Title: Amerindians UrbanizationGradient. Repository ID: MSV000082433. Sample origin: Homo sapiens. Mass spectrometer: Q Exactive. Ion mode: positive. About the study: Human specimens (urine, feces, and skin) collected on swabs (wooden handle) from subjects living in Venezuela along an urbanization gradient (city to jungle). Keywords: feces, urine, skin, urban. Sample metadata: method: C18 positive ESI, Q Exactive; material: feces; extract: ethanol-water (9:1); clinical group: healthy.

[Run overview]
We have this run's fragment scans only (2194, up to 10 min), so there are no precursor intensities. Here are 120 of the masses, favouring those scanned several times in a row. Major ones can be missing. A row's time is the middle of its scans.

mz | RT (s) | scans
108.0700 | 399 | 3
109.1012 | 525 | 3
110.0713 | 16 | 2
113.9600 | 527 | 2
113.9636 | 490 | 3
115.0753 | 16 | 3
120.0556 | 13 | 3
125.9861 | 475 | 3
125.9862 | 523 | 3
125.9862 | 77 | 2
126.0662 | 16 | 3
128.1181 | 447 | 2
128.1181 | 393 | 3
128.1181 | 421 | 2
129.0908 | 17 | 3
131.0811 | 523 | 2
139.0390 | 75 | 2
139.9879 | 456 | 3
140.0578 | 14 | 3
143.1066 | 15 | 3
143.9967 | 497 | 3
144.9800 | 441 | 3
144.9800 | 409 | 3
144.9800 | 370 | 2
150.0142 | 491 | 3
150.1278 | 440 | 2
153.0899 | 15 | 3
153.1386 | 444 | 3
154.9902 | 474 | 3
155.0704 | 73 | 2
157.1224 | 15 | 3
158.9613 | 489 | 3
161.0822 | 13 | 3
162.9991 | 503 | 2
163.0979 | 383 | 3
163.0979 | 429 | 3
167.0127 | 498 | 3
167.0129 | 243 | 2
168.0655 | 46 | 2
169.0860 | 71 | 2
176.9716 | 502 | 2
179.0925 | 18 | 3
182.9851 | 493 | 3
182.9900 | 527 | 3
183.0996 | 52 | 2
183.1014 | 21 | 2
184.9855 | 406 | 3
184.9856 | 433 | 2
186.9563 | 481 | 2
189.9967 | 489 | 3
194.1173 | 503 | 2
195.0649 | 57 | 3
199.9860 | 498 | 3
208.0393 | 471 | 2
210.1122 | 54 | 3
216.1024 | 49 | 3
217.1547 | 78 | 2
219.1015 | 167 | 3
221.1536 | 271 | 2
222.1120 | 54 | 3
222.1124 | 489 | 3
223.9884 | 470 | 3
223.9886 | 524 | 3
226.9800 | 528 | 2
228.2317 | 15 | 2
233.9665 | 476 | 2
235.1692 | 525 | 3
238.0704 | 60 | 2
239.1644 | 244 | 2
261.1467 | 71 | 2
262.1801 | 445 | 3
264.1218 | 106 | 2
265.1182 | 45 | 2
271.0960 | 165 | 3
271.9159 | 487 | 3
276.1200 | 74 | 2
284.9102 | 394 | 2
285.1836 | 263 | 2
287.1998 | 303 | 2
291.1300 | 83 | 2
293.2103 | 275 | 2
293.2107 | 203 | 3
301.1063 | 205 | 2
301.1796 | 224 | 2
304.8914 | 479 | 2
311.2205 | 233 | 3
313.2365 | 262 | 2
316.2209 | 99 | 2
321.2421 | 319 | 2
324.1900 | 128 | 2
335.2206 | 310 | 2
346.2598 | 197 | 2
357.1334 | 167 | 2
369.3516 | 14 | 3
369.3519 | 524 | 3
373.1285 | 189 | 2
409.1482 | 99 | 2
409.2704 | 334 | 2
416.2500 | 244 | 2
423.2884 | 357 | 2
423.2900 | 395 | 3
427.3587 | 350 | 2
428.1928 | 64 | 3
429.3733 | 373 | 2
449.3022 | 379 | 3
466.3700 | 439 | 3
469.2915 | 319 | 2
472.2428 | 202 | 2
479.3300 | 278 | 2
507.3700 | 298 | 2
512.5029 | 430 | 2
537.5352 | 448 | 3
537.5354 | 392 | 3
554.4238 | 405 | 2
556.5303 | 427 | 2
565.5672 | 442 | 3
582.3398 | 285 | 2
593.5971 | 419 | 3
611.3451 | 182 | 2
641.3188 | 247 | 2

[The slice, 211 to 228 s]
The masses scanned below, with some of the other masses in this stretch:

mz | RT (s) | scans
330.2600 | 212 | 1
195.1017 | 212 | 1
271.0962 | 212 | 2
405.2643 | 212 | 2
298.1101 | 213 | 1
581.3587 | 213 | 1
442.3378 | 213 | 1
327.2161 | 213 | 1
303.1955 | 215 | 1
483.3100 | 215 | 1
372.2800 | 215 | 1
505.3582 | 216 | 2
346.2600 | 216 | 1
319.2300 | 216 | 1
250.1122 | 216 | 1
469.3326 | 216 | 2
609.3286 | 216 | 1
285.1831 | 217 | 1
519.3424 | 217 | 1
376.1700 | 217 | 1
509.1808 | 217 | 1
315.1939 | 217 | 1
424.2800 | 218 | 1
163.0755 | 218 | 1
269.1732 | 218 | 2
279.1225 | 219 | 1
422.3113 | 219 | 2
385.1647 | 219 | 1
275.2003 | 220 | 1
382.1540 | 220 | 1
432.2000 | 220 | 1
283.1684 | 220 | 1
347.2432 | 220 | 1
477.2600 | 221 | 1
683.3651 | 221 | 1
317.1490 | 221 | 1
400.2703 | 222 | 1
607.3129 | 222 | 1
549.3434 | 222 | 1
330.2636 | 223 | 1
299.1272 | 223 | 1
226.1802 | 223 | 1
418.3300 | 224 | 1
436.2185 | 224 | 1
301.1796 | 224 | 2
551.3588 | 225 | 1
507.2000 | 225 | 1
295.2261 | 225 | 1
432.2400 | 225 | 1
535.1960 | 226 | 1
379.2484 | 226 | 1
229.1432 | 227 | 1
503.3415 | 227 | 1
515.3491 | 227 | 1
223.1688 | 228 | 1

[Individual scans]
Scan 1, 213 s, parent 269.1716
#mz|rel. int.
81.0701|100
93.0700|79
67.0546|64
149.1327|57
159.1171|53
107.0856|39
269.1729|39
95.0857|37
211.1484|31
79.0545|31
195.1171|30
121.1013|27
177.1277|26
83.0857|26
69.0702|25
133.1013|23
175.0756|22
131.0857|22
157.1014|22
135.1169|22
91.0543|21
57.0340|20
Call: By mass alone: 83.0857 C6H11+, 69.0702 C5H9+, 67.0546 C5H7+, 57.0340 C3H5O+. No formula scored well. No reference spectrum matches.

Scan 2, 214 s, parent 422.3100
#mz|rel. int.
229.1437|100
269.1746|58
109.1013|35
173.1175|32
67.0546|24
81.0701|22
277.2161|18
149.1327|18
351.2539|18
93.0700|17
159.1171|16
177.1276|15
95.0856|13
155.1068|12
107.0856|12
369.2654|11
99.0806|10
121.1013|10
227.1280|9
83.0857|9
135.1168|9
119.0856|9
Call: Probably MG 18:1;O3, C21H40O7, as [M+NH4]+. Confidence 0.73.
Assigned peaks: m/z 67.0546 C5H7+; m/z 81.0701 C6H9+; m/z 83.0857 C6H11+; m/z 93.0700 C7H9+; m/z 95.0856 C7H11+; m/z 99.0806 C6H11O+; m/z 107.0856 C8H11+; m/z 109.1013 C8H13+; m/z 119.0856 C9H11+; m/z 135.1168 C10H15+; m/z 149.1327 C11H17+; m/z 155.1068 C9H15O2+; m/z 159.1171 C12H15+; m/z 173.1175 C9H17O3+; m/z 177.1276 C12H17O+; m/z 227.1280 C12H19O4+; m/z 229.1437 C12H21O4+; m/z 277.2161 C18H29O2+; m/z 351.2539 C21H35O4+; m/z 369.2654 C21H37O5+ (2 H2O + NH3 lost)

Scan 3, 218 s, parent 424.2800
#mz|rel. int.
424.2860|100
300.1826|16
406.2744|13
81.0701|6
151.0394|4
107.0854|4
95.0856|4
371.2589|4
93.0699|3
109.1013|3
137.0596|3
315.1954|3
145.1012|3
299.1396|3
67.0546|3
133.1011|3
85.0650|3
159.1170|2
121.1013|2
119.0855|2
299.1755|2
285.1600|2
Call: By mass alone: 159.1170 C12H15+, 145.1012 C11H13+, 133.1011 C10H13+, 119.0855 C9H11+, 109.1013 C8H13+, 107.0854 C8H11+, 95.0856 C7H11+, 93.0699 C7H9+, 85.0650 C5H9O+, 81.0701 C6H9+, 67.0546 C5H7+. No formula scored well. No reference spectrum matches.

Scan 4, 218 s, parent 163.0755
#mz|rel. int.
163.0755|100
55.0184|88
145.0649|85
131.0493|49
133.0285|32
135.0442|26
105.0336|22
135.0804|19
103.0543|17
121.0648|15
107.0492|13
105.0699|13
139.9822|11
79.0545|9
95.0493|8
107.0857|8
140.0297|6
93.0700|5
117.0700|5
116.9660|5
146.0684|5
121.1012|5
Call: The ion is C10H11O2+. Confidence 1.00.
Assigned peaks: m/z 55.0184 C3H3O+ (C7H8O lost); m/z 79.0545 C6H7+ (C4H4O2 lost); m/z 93.0700 C7H9+ (C3H2O2 lost); m/z 95.0493 C6H7O+ (C4H4O lost); m/z 103.0543 C8H7+ (C2H4O2 lost); m/z 105.0336 C7H5O+ (C3H6O lost); m/z 105.0699 C8H9+ (C2H2O2 lost); m/z 107.0492 C7H7O+ (C3H4O lost); m/z 107.0857 C8H11+ (C2O2 lost); m/z 117.0700 C9H9+ (CH2O2 lost); m/z 121.0648 C8H9O+ (C2H2O lost); m/z 131.0493 C9H7O+ (CH4O lost); m/z 133.0285 C8H5O2+ (C2H6 lost); m/z 135.0442 C8H7O2+ (C2H4 lost); m/z 135.0804 C9H11O+ (CO lost); m/z 145.0649 C10H9O+ (H2O lost); m/z 163.0755 precursor

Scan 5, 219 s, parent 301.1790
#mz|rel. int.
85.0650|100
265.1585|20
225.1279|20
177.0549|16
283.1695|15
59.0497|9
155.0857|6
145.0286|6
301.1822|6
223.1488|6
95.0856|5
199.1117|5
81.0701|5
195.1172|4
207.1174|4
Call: Level 4: C19H25O3+.
Assigned peaks: m/z 59.0497 C3H7O+; m/z 81.0701 C6H9+; m/z 85.0650 C5H9O+; m/z 95.0856 C7H11+; m/z 145.0286 C9H5O2+ (C10H20O lost); m/z 155.0857 C12H11+ (C7H14O3 lost); m/z 177.0549 C10H9O3+ (C9H16 lost); m/z 195.1172 C15H15+ (C4H10O3 lost); m/z 199.1117 C14H15O+ (C5H10O2 lost); m/z 207.1174 C16H15+; m/z 223.1488 C17H19+ (C2H6O3 lost); m/z 225.1279 C16H17O+ (C3H8O2 lost); m/z 265.1585 C19H21O+ (2 H2O lost); m/z 283.1695 C19H23O2+ (H2O lost); m/z 301.1822 precursor

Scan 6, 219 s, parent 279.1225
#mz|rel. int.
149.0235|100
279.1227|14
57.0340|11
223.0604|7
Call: Likely formula C15H18O5 ([M+H]+, ion C15H19O5+). Confidence 0.83. Class: Benzene and substituted derivatives.
Assigned peaks: m/z 57.0340 C3H5O+; m/z 149.0235 C8H5O3+ (C7H14O2 lost); m/z 223.0604 C11H11O5+ (C4H8 lost); m/z 279.1227 precursor

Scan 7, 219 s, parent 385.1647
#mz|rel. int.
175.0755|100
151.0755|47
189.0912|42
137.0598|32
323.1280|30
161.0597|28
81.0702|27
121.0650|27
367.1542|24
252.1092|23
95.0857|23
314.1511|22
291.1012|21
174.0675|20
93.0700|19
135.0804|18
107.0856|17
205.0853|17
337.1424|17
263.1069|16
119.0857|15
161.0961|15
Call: Ion formula probably C22H25O6+. Confidence 0.55.
Assigned peaks: m/z 81.0702 C6H9+; m/z 93.0700 C7H9+; m/z 95.0857 C7H11+; m/z 107.0856 C8H11+; m/z 119.0857 C9H11+; m/z 121.0650 C8H9O+; m/z 135.0804 C9H11O+; m/z 137.0598 C8H9O2+; m/z 151.0755 C9H11O2+; m/z 161.0597 C10H9O2+; m/z 161.0961 C11H13O+; m/z 174.0675 C11H10O2+•; m/z 175.0755 C11H11O2+; m/z 189.0912 C12H13O2+ (C10H12O4 lost); m/z 205.0853 C12H13O3+ (C10H12O3 lost); m/z 263.1069 C18H15O2+ (C4H10O4 lost); m/z 291.1012 C19H15O3+; m/z 314.1511 C19H22O4+•; m/z 323.1280 C20H19O4+ (C2H6O2 lost); m/z 337.1424 C21H21O4+ (CH4O2 lost); m/z 367.1542 C22H23O5+ (H2O lost)

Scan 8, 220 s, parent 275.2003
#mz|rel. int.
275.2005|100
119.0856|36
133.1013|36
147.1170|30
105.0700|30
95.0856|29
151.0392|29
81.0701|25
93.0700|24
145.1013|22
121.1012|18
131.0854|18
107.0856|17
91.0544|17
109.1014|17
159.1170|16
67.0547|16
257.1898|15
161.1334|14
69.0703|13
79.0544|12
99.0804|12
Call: The ion is C18H27O2+. Confidence 1.00. Class: Fatty Acyls.
Assigned peaks: m/z 67.0547 C5H7+; m/z 69.0703 C5H9+; m/z 79.0544 C6H7+ (C12H20O2 lost); m/z 81.0701 C6H9+ (C12H18O2 lost); m/z 91.0544 C7H7+ (C11H20O2 lost); m/z 93.0700 C7H9+ (C11H18O2 lost); m/z 95.0856 C7H11+ (C11H16O2 lost); m/z 99.0804 C6H11O+ (C12H16O lost); m/z 105.0700 C8H9+ (C10H18O2 lost); m/z 107.0856 C8H11+ (C10H16O2 lost); m/z 109.1014 C8H13+ (C10H14O2 lost); m/z 119.0856 C9H11+ (C9H16O2 lost); m/z 131.0854 C10H11+ (C8H16O2 lost); m/z 133.1013 C10H13+ (C8H14O2 lost); m/z 145.1013 C11H13+ (C7H14O2 lost); m/z 147.1170 C11H15+ (C7H12O2 lost); m/z 159.1170 C12H15+ (C6H12O2 lost); m/z 161.1334 C12H17+ (C6H10O2 lost); m/z 257.1898 C18H25O+ (H2O lost); m/z 275.2005 precursor

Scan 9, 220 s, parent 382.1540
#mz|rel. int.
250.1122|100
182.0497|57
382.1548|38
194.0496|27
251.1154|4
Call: [M+H]+ of C16H23N5O4S, probably CSc1nc(NCC=C(C)C)c2ncn(C3OC(CO)C(O)C3O)c2n1. Confidence 0.75. Class: Purine nucleosides.
Assigned peaks: m/z 182.0497 C6H8N5S+; m/z 194.0496 C7H8N5S+ (C9H16O4 lost); m/z 250.1122 C11H16N5S+ (*n1cnc2c(NCC=C(C)C)nc(SC)nc21); m/z 382.1548 precursor
Possible structures for C16H23N5O4S [M+H]+ (probability): CSc1nc(NCC=C(C)C)c2ncn(C3OC(CO)C(O)C3O)c2n1 (0.75); other (0.25)

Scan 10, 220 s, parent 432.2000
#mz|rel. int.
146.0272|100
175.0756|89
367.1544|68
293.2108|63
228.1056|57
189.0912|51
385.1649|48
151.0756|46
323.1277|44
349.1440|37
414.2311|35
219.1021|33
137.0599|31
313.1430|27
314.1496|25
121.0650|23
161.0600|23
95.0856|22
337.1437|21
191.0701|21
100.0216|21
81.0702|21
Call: By mass alone: 95.0856 C7H11+, 81.0702 C6H9+. No formula scored well. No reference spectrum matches.

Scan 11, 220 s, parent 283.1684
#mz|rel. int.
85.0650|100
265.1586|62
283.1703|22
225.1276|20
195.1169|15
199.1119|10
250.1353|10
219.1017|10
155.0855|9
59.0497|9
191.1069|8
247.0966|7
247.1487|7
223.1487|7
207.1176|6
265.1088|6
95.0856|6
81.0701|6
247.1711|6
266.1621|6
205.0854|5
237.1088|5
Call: The ion is C19H23O2+. Confidence 0.99.
Assigned peaks: m/z 59.0497 C3H7O+; m/z 81.0701 C6H9+; m/z 85.0650 C5H9O+ (C14H14O lost); m/z 95.0856 C7H11+ (C12H12O2 lost); m/z 155.0855 C12H11+ (C7H12O2 lost); m/z 191.1069 C12H15O2+ (C7H8 lost); m/z 195.1169 C15H15+ (C4H8O2 lost); m/z 199.1119 C14H15O+ (C5H8O lost); m/z 207.1176 C16H15+ (C3H8O2 lost); m/z 223.1487 C17H19+ (C2H4O2 lost); m/z 225.1276 C16H17O+ (C3H6O lost); m/z 247.1487 C19H19+ (2 H2O lost); m/z 265.1586 C19H21O+ (H2O lost); m/z 283.1703 precursor

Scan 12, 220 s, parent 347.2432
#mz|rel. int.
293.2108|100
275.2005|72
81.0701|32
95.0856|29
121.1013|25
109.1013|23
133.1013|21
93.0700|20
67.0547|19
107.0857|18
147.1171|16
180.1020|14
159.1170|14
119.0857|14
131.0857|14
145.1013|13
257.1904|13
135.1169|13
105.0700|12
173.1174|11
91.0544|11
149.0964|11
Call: Likely formula C18H34O6 ([M+H]+, ion C18H35O6+). Confidence 0.99. Class: Fatty Acyls.
Assigned peaks: m/z 67.0547 C5H7+; m/z 81.0701 C6H9+; m/z 91.0544 C7H7+; m/z 93.0700 C7H9+; m/z 95.0856 C7H11+; m/z 105.0700 C8H9+; m/z 107.0857 C8H11+; m/z 109.1013 C8H13+; m/z 119.0857 C9H11+; m/z 131.0857 C10H11+; m/z 133.1013 C10H13+; m/z 135.1169 C10H15+; m/z 145.1013 C11H13+; m/z 147.1171 C11H15+; m/z 149.0964 C10H13O+; m/z 159.1170 C12H15+; m/z 173.1174 C9H17O3+ (C9H18O3 lost); m/z 257.1904 C18H25O+; m/z 275.2005 C18H27O2+; m/z 293.2108 C18H29O3+ (3 H2O lost)

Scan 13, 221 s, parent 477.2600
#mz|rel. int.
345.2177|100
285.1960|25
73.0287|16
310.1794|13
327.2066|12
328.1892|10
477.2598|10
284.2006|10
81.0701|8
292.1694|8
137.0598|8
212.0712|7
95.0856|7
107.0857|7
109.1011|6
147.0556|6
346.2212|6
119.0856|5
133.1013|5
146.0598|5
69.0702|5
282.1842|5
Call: Likely formula C25H36N2O7 ([M+H]+, ion C25H37N2O7+). Confidence 0.83.
Assigned peaks: m/z 69.0702 C5H9+; m/z 73.0287 C3H5O2+; m/z 81.0701 C6H9+; m/z 95.0856 C7H11+; m/z 107.0857 C8H11+; m/z 109.1011 C8H13+; m/z 119.0856 C9H11+; m/z 133.1013 C10H13+; m/z 137.0598 C8H9O2+; m/z 146.0598 C9H8NO+; m/z 147.0556 C8H7N2O+; m/z 212.0712 C13H10NO2+; m/z 282.1842 C19H24NO+ (C6H13NO6 lost); m/z 284.2006 C19H26NO+ (C6H11NO6 lost); m/z 285.1960 C18H25N2O+ (C7H12O6 lost); m/z 310.1794 C20H24NO2+ (C5H13NO5 lost); m/z 327.2066 C20H27N2O2+ (C5H10O5 lost); m/z 328.1892 C20H26NO3+ (C5H11NO4 lost); m/z 345.2177 C20H29N2O3+ (C5H8O4 lost); m/z 477.2598 precursor

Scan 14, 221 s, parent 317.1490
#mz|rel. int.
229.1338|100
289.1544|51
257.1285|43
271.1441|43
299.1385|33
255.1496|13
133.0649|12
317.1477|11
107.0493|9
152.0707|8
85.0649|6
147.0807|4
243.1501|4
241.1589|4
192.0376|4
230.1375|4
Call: Likely formula C17H20N2O4 ([M+H]+, ion C17H21N2O4+). Confidence 0.83. Class: Tetrapyrroles and derivatives.
Assigned peaks: m/z 85.0649 C5H9O+; m/z 107.0493 C7H7O+; m/z 133.0649 C9H9O+ (C8H12N2O3 lost); m/z 147.0807 C10H11O+ (C7H10N2O3 lost); m/z 152.0707 C8H10NO2+ (C9H11NO2 lost); m/z 229.1338 C14H17N2O+ (C3H4O3 lost); m/z 243.1501 C15H19N2O+ (C2H2O3 lost); m/z 255.1496 C16H19N2O+ (CH2O3 lost); m/z 257.1285 C15H17N2O2+ (C2H4O2 lost); m/z 271.1441 C16H19N2O2+ (CH2O2 lost); m/z 289.1544 C16H21N2O3+ (CO lost); m/z 299.1385 C17H19N2O3+ (H2O lost); m/z 317.1477 precursor
Possible structures for C17H20N2O4 [M+H]+ (probability): CCC1=C(C)C(=O)NC1=Cc1[nH]c(C=O)c(CCC(=O)O)c1C (in silico) (0.11); CCC1=C(C)C(=Cc2[nH]c(C=O)c(CCC(=O)O)c2C)NC1=O (in silico) (0.05); other (0.84)

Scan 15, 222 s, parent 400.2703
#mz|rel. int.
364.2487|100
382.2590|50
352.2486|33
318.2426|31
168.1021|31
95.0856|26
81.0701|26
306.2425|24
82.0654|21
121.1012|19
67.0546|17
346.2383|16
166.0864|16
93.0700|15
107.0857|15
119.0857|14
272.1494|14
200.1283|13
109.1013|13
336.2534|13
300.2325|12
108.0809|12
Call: [M+H]+ of C21H37NO6; a weak lead is Myriocin-12-en, CCCCCCC(=O)C=CCCCCC=CCC(O)C(O)C(N)(CO)C(=O)O or something close to it. Confidence 0.50.
Assigned peaks: m/z 67.0546 C5H7+; m/z 81.0701 C6H9+; m/z 82.0654 C5H8N+; m/z 93.0700 C7H9+; m/z 95.0856 C7H11+; m/z 107.0857 C8H11+; m/z 108.0809 C7H10N+; m/z 109.1013 C8H13+; m/z 119.0857 C9H11+; m/z 166.0864 C9H12NO2+; m/z 168.1021 C9H14NO2+; m/z 200.1283 C10H18NO3+; m/z 272.1494 C13H22NO5+ (C8H16O lost); m/z 300.2325 C20H30NO+; m/z 306.2425 C19H32NO2+ (C2H6O4 lost); m/z 318.2426 C20H32NO2+; m/z 336.2534 C20H34NO3+ (CH2O2 + H2O lost); m/z 346.2383 C21H32NO3+ (3 H2O lost); m/z 352.2486 C20H34NO4+ (CH4O2 lost); m/z 364.2487 C21H34NO4+ (2 H2O lost); m/z 382.2590 C21H36NO5+ (H2O lost)
Possible structures for C21H37NO6 [M+H]+ (probability): Myriocin-12-en, CCCCCCC(=O)C=CCCCCC=CCC(O)C(O)C(N)(CO)C(=O)O (0.11); CCCCCCC(=O)CCCCCCC=CC1OC(=O)C(N)(CO)C(O)C1O (0.07); other (0.82)

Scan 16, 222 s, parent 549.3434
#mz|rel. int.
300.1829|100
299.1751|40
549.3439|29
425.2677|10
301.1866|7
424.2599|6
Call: Ion formula probably C32H45N4O4+. Another ion of the same compound would help confirm this. Confidence 0.59.
Assigned peaks: m/z 299.1751 C18H23N2O2+; m/z 300.1829 C18H24N2O2+•; m/z 424.2599 C25H34N3O3+ (C7H11NO lost); m/z 425.2677 C27H37O4+ (C5H8N4 lost); m/z 549.3439 precursor

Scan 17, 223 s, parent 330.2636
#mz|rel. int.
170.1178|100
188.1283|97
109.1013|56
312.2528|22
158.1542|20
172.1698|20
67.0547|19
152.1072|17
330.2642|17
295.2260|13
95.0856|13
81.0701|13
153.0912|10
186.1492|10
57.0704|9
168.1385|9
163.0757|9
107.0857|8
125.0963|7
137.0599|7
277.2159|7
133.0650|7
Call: Likely formula C18H35NO4 ([M+H]+, ion C18H36NO4+). Confidence 0.76.
Assigned peaks: m/z 57.0704 C4H9+; m/z 67.0547 C5H7+; m/z 81.0701 C6H9+; m/z 95.0856 C7H11+; m/z 107.0857 C8H11+; m/z 109.1013 C8H13+; m/z 125.0963 C8H13O+; m/z 133.0650 C9H9O+; m/z 137.0599 C8H9O2+; m/z 152.1072 C9H14NO+; m/z 153.0912 C9H13O2+; m/z 158.1542 C9H20NO+ (C9H16O3 lost); m/z 163.0757 C10H11O2+; m/z 168.1385 C10H18NO+ (C8H18O3 lost); m/z 170.1178 C9H16NO2+ (C9H20O2 lost); m/z 172.1698 C10H22NO+ (C8H14O3 lost); m/z 186.1492 C10H20NO2+ (C8H16O2 lost); m/z 188.1283 C9H18NO3+ (C9H18O lost); m/z 277.2159 C18H29O2+ (2 H2O + NH3 lost); m/z 295.2260 C18H31O3+ (H2O + NH3 lost); m/z 312.2528 C18H34NO3+ (H2O lost); m/z 330.2642 precursor

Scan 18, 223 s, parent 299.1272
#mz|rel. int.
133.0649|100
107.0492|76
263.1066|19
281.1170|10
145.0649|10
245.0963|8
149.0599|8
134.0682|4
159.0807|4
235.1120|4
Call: Level 2: Enterolactone | C18H18O4 | [M+H]+ | O=C1OCC(Cc2cccc(O)c2)C1Cc1cccc(O)c1. Compound class: Lignans, neolignans and related compounds / Furanoid lignans.
Assigned peaks: m/z 107.0492 C7H7O+ (*Cc1cccc(O)c1); m/z 133.0649 C9H9O+ (C9H10O3 lost); m/z 145.0649 C10H9O+ (C8H10O3 lost); m/z 149.0599 C9H9O2+ (C9H10O2 lost); m/z 159.0807 C11H11O+ (C7H8O3 lost); m/z 235.1120 C17H15O+ (CH2O2 + H2O lost); m/z 245.0963 C18H13O+ (3 H2O lost); m/z 263.1066 C18H15O2+ (2 H2O lost); m/z 281.1170 C18H17O3+ (H2O lost)

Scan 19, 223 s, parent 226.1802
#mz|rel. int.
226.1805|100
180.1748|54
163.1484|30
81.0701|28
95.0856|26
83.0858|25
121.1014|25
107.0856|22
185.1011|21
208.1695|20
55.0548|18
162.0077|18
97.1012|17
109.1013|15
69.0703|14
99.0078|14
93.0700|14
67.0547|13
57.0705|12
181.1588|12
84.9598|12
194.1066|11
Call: The ion is C13H24NO2+. Confidence 1.00.
Assigned peaks: m/z 55.0548 C4H7+ (C9H17NO2 lost); m/z 57.0705 C4H9+ (C9H15NO2 lost); m/z 67.0547 C5H7+ (C8H17NO2 lost); m/z 69.0703 C5H9+ (C8H15NO2 lost); m/z 81.0701 C6H9+ (C7H15NO2 lost); m/z 83.0858 C6H11+ (C7H13NO2 lost); m/z 93.0700 C7H9+ (C6H15NO2 lost); m/z 95.0856 C7H11+ (C6H13NO2 lost); m/z 97.1012 C7H13+ (C6H11NO2 lost); m/z 107.0856 C8H11+ (C5H13NO2 lost); m/z 109.1013 C8H13+ (C5H11NO2 lost); m/z 163.1484 C12H19+ (CH5NO2 lost); m/z 180.1748 C12H22N+ (CH2O2 lost); m/z 181.1588 C12H21O+ (CH3NO lost); m/z 208.1695 C13H22NO+ (H2O lost); m/z 226.1805 precursor

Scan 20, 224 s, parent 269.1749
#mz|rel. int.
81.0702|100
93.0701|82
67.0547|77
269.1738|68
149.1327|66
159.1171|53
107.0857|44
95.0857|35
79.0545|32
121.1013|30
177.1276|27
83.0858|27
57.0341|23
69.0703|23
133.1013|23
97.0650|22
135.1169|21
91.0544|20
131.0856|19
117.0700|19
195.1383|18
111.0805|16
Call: The ion is C15H25O4+. Confidence 1.00.
Assigned peaks: m/z 57.0341 C3H5O+; m/z 67.0547 C5H7+; m/z 69.0703 C5H9+; m/z 79.0545 C6H7+ (C9H18O4 lost); m/z 81.0702 C6H9+ (C9H16O4 lost); m/z 83.0858 C6H11+ (C9H14O4 lost); m/z 91.0544 C7H7+ (C8H18O4 lost); m/z 93.0701 C7H9+ (C8H16O4 lost); m/z 95.0857 C7H11+ (C8H14O4 lost); m/z 97.0650 C6H9O+ (C9H16O3 lost); m/z 107.0857 C8H11+ (C7H14O4 lost); m/z 111.0805 C7H11O+ (C8H14O3 lost); m/z 117.0700 C9H9+; m/z 131.0856 C10H11+; m/z 133.1013 C10H13+ (C5H12O4 lost); m/z 135.1169 C10H15+ (C5H10O4 lost); m/z 149.1327 C11H17+ (C4H8O4 lost); m/z 159.1171 C12H15+; m/z 177.1276 C12H17O+ (C3H8O3 lost); m/z 195.1383 C12H19O2+ (C3H6O2 lost); m/z 269.1738 precursor

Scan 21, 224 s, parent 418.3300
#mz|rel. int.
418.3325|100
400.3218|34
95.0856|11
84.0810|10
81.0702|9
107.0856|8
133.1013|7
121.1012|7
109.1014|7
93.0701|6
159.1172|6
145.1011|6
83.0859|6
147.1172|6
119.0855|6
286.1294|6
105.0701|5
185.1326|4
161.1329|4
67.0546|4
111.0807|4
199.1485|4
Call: The ion is C26H44NO3+. Confidence 1.00.
Assigned peaks: m/z 67.0546 C5H7+; m/z 81.0702 C6H9+; m/z 83.0859 C6H11+; m/z 84.0810 C5H10N+; m/z 93.0701 C7H9+; m/z 95.0856 C7H11+; m/z 105.0701 C8H9+; m/z 107.0856 C8H11+; m/z 109.1014 C8H13+; m/z 111.0807 C7H11O+; m/z 119.0855 C9H11+; m/z 133.1013 C10H13+; m/z 145.1011 C11H13+; m/z 147.1172 C11H15+; m/z 159.1172 C12H15+; m/z 161.1329 C12H17+; m/z 185.1326 C14H17+; m/z 199.1485 C15H19+; m/z 400.3218 C26H42NO2+ (H2O lost); m/z 418.3325 precursor
Possible structures for C26H40O3 [M+NH4]+ (probability): Inecalcitol, CC(CC#CC(C)(C)O)C1CCC2C(=CC=C3CC(O)CC(O)C3)CCCC21C (0.26); other (0.74)

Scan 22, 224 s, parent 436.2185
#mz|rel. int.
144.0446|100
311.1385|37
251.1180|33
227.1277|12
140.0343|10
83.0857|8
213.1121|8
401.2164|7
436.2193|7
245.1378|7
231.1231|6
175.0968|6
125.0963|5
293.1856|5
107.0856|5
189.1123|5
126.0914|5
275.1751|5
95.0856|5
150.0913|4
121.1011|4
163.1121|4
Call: By mass alone: 140.0343 C6H6NO3+, 107.0856 C8H11+, 83.0857 C6H11+. No formula scored well. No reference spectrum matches.

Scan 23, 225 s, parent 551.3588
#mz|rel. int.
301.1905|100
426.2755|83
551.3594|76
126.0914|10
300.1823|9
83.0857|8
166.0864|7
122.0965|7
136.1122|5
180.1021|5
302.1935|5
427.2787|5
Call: Ion formula probably C32H47N4O4+. Confidence 0.50.
Assigned peaks: m/z 83.0857 C6H11+; m/z 122.0965 C8H12N+; m/z 126.0914 C7H12NO+; m/z 136.1122 C9H14N+; m/z 166.0864 C9H12NO2+; m/z 180.1021 C10H14NO2+; m/z 301.1905 C18H25N2O2+; m/z 426.2755 C25H36N3O3+ (C7H11NO lost); m/z 551.3594 precursor

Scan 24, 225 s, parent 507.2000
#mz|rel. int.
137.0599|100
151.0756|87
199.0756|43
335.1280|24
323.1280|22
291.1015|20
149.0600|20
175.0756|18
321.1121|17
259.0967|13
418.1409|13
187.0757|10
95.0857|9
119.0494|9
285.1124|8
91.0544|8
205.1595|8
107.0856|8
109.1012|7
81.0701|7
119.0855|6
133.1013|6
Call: Likely formula C29H30O8 ([M+H]+, ion C29H31O8+). Confidence 0.77.
Assigned peaks: m/z 81.0701 C6H9+; m/z 91.0544 C7H7+; m/z 95.0857 C7H11+; m/z 107.0856 C8H11+; m/z 109.1012 C8H13+; m/z 119.0494 C8H7O+; m/z 119.0855 C9H11+; m/z 133.1013 C10H13+; m/z 137.0599 C8H9O2+; m/z 149.0600 C9H9O2+; m/z 151.0756 C9H11O2+; m/z 175.0756 C11H11O2+; m/z 187.0757 C12H11O2+; m/z 199.0756 C13H11O2+; m/z 205.1595 C14H21O+; m/z 259.0967 C15H15O4+; m/z 285.1124 C17H17O4+; m/z 291.1015 C19H15O3+; m/z 321.1121 C20H17O4+ (C9H14O4 lost); m/z 323.1280 C20H19O4+ (C9H12O4 lost); m/z 335.1280 C21H19O4+ (C8H12O4 lost); m/z 418.1409 C25H22O6+•

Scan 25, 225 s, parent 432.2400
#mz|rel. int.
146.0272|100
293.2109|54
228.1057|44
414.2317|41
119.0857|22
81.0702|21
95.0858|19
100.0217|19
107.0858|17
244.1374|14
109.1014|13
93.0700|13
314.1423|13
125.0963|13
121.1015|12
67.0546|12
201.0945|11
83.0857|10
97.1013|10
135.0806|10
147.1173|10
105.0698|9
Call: Likely formula C21H37NO6S ([M+H]+, ion C21H38NO6S+). Confidence 0.89.
Assigned peaks: m/z 67.0546 C5H7+; m/z 81.0702 C6H9+; m/z 83.0857 C6H11+; m/z 93.0700 C7H9+; m/z 95.0858 C7H11+; m/z 97.1013 C7H13+; m/z 100.0217 C4H6NS+; m/z 105.0698 C8H9+; m/z 107.0858 C8H11+; m/z 109.1014 C8H13+; m/z 119.0857 C9H11+; m/z 125.0963 C8H13O+; m/z 135.0806 C9H11O+; m/z 146.0272 C5H8NO2S+; m/z 147.1173 C11H15+; m/z 201.0945 C10H17O2S+; m/z 228.1057 C11H18NO2S+; m/z 244.1374 C12H22NO2S+ (C9H16O4 lost); m/z 293.2109 C18H29O3+ (C3H9NO3S lost); m/z 314.1423 C15H24NO4S+ (C6H14O2 lost); m/z 414.2317 C21H36NO5S+ (H2O lost)

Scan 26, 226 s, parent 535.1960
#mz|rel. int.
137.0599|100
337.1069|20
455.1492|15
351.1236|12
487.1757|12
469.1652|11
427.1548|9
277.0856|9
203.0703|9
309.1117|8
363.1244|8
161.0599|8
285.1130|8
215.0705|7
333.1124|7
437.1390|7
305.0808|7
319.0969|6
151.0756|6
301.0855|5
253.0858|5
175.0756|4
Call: [M+H]+ of C30H30O9; a weak lead is COc1cc(C2Oc3c(OC)cc(C4Oc5c(OC)cc(C=CC=O)cc5C4CO)cc3C2CO)ccc1O or something close to it. Confidence 0.51.
Assigned peaks: m/z 137.0599 C8H9O2+; m/z 151.0756 C9H11O2+; m/z 161.0599 C10H9O2+; m/z 175.0756 C11H11O2+; m/z 203.0703 C12H11O3+; m/z 215.0705 C13H11O3+; m/z 253.0858 C16H13O3+; m/z 277.0856 C18H13O3+; m/z 285.1130 C17H17O4+; m/z 301.0855 C20H13O3+; m/z 305.0808 C19H13O4+; m/z 309.1117 C19H17O4+; m/z 319.0969 C20H15O4+; m/z 333.1124 C21H17O4+; m/z 337.1069 C20H17O5+ (C10H14O4 lost); m/z 351.1236 C21H19O5+ (C9H12O4 lost); m/z 363.1244 C22H19O5+ (C8H12O4 lost); m/z 427.1548 C27H23O5+ (C3H8O4 lost); m/z 437.1390 C28H21O5+; m/z 455.1492 C28H23O6+; m/z 469.1652 C29H25O6+; m/z 487.1757 C29H27O7+ (CH4O2 lost)
Possible structures for C30H30O9 [M+H]+ (probability): COc1cc(C2Oc3c(OC)cc(C4Oc5c(OC)cc(C=CC=O)cc5C4CO)cc3C2CO)ccc1O (0.25); other (0.75)

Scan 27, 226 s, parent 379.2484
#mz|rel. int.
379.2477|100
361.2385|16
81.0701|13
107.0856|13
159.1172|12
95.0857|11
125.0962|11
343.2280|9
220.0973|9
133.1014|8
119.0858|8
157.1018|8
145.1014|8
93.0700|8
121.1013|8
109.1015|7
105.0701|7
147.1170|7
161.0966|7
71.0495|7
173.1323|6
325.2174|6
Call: Likely formula C22H34O5 ([M+H]+, ion C22H35O5+). Confidence 0.82.
Assigned peaks: m/z 71.0495 C4H7O+; m/z 81.0701 C6H9+; m/z 93.0700 C7H9+; m/z 95.0857 C7H11+; m/z 105.0701 C8H9+; m/z 107.0856 C8H11+; m/z 109.1015 C8H13+; m/z 119.0858 C9H11+; m/z 125.0962 C8H13O+; m/z 133.1014 C10H13+; m/z 145.1014 C11H13+; m/z 147.1170 C11H15+; m/z 157.1018 C12H13+; m/z 159.1172 C12H15+; m/z 161.0966 C11H13O+; m/z 173.1323 C13H17+; m/z 325.2174 C22H29O2+ (3 H2O lost); m/z 343.2280 C22H31O3+ (2 H2O lost); m/z 361.2385 C22H33O4+ (H2O lost); m/z 379.2477 precursor
Possible structures for C22H34O5 [M+H]+ (probability): CC(=O)OCC1=CC(=O)CC2C1(C)CCC(C)C2(C)CCC(C)CC(=O)O (0.07); Pleuromutilin, C=CC1(C)CC(OC(=O)CO)C2(C)C(C)CCC3(CCC(=O)C32)C(C)C1O (0.04); other (0.89)

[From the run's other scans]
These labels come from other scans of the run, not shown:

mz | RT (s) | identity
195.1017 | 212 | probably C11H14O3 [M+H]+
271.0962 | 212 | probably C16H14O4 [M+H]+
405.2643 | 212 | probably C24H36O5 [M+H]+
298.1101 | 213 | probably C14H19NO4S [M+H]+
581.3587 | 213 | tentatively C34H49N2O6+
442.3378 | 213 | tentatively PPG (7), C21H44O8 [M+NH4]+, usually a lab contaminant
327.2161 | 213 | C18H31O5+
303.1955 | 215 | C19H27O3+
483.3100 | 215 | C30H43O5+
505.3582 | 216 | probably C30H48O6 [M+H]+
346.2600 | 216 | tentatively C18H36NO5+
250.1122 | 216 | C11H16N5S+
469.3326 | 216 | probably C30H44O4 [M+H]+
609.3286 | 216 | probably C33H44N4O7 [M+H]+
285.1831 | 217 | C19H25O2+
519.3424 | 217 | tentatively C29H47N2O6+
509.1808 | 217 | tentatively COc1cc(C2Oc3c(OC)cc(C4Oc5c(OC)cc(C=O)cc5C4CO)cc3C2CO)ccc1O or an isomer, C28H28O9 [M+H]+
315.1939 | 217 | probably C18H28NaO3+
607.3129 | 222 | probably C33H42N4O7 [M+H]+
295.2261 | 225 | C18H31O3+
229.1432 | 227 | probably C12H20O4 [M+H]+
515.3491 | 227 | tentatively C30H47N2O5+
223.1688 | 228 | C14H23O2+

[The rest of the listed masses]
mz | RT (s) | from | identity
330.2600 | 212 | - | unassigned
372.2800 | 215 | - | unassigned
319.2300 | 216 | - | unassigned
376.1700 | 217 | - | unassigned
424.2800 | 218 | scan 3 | unassigned
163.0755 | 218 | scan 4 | C10H11O2+
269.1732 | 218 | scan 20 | C15H25O4+
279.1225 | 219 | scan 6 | probably C15H18O5 [M+H]+
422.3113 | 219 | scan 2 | likely MG 18:1;O3, C21H40O7 [M+NH4]+
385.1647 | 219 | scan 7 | tentatively C22H25O6+
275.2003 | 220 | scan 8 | C18H27O2+
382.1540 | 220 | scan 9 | likely CSc1nc(NCC=C(C)C)c2ncn(C3OC(CO)C(O)C3O)c2n1, C16H23N5O4S [M+H]+
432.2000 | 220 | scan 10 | unassigned
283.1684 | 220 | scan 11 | C19H23O2+
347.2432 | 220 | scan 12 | probably C18H34O6 [M+H]+
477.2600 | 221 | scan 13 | probably C25H36N2O7 [M+H]+
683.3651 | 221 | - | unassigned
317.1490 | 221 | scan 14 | probably C17H20N2O4 [M+H]+
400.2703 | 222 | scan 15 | tentatively Myriocin-12-en or an isomer, C21H37NO6 [M+H]+
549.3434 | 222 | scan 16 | tentatively C32H45N4O4+
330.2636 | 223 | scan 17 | probably C18H35NO4 [M+H]+
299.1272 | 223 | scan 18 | putatively Enterolactone, C18H18O4 [M+H]+
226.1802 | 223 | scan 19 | C13H24NO2+
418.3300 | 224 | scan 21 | C26H44NO3+
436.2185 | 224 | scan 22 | unassigned
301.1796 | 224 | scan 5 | C19H25O3+
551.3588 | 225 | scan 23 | tentatively C32H47N4O4+
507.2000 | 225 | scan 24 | probably C29H30O8 [M+H]+
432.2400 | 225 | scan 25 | probably C21H37NO6S [M+H]+
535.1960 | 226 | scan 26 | tentatively COc1cc(C2Oc3c(OC)cc(C4Oc5c(OC)cc(C=CC=O)cc5C4CO)cc3C2CO)ccc1O or an isomer, C30H30O9 [M+H]+
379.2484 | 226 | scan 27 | probably C22H34O5 [M+H]+
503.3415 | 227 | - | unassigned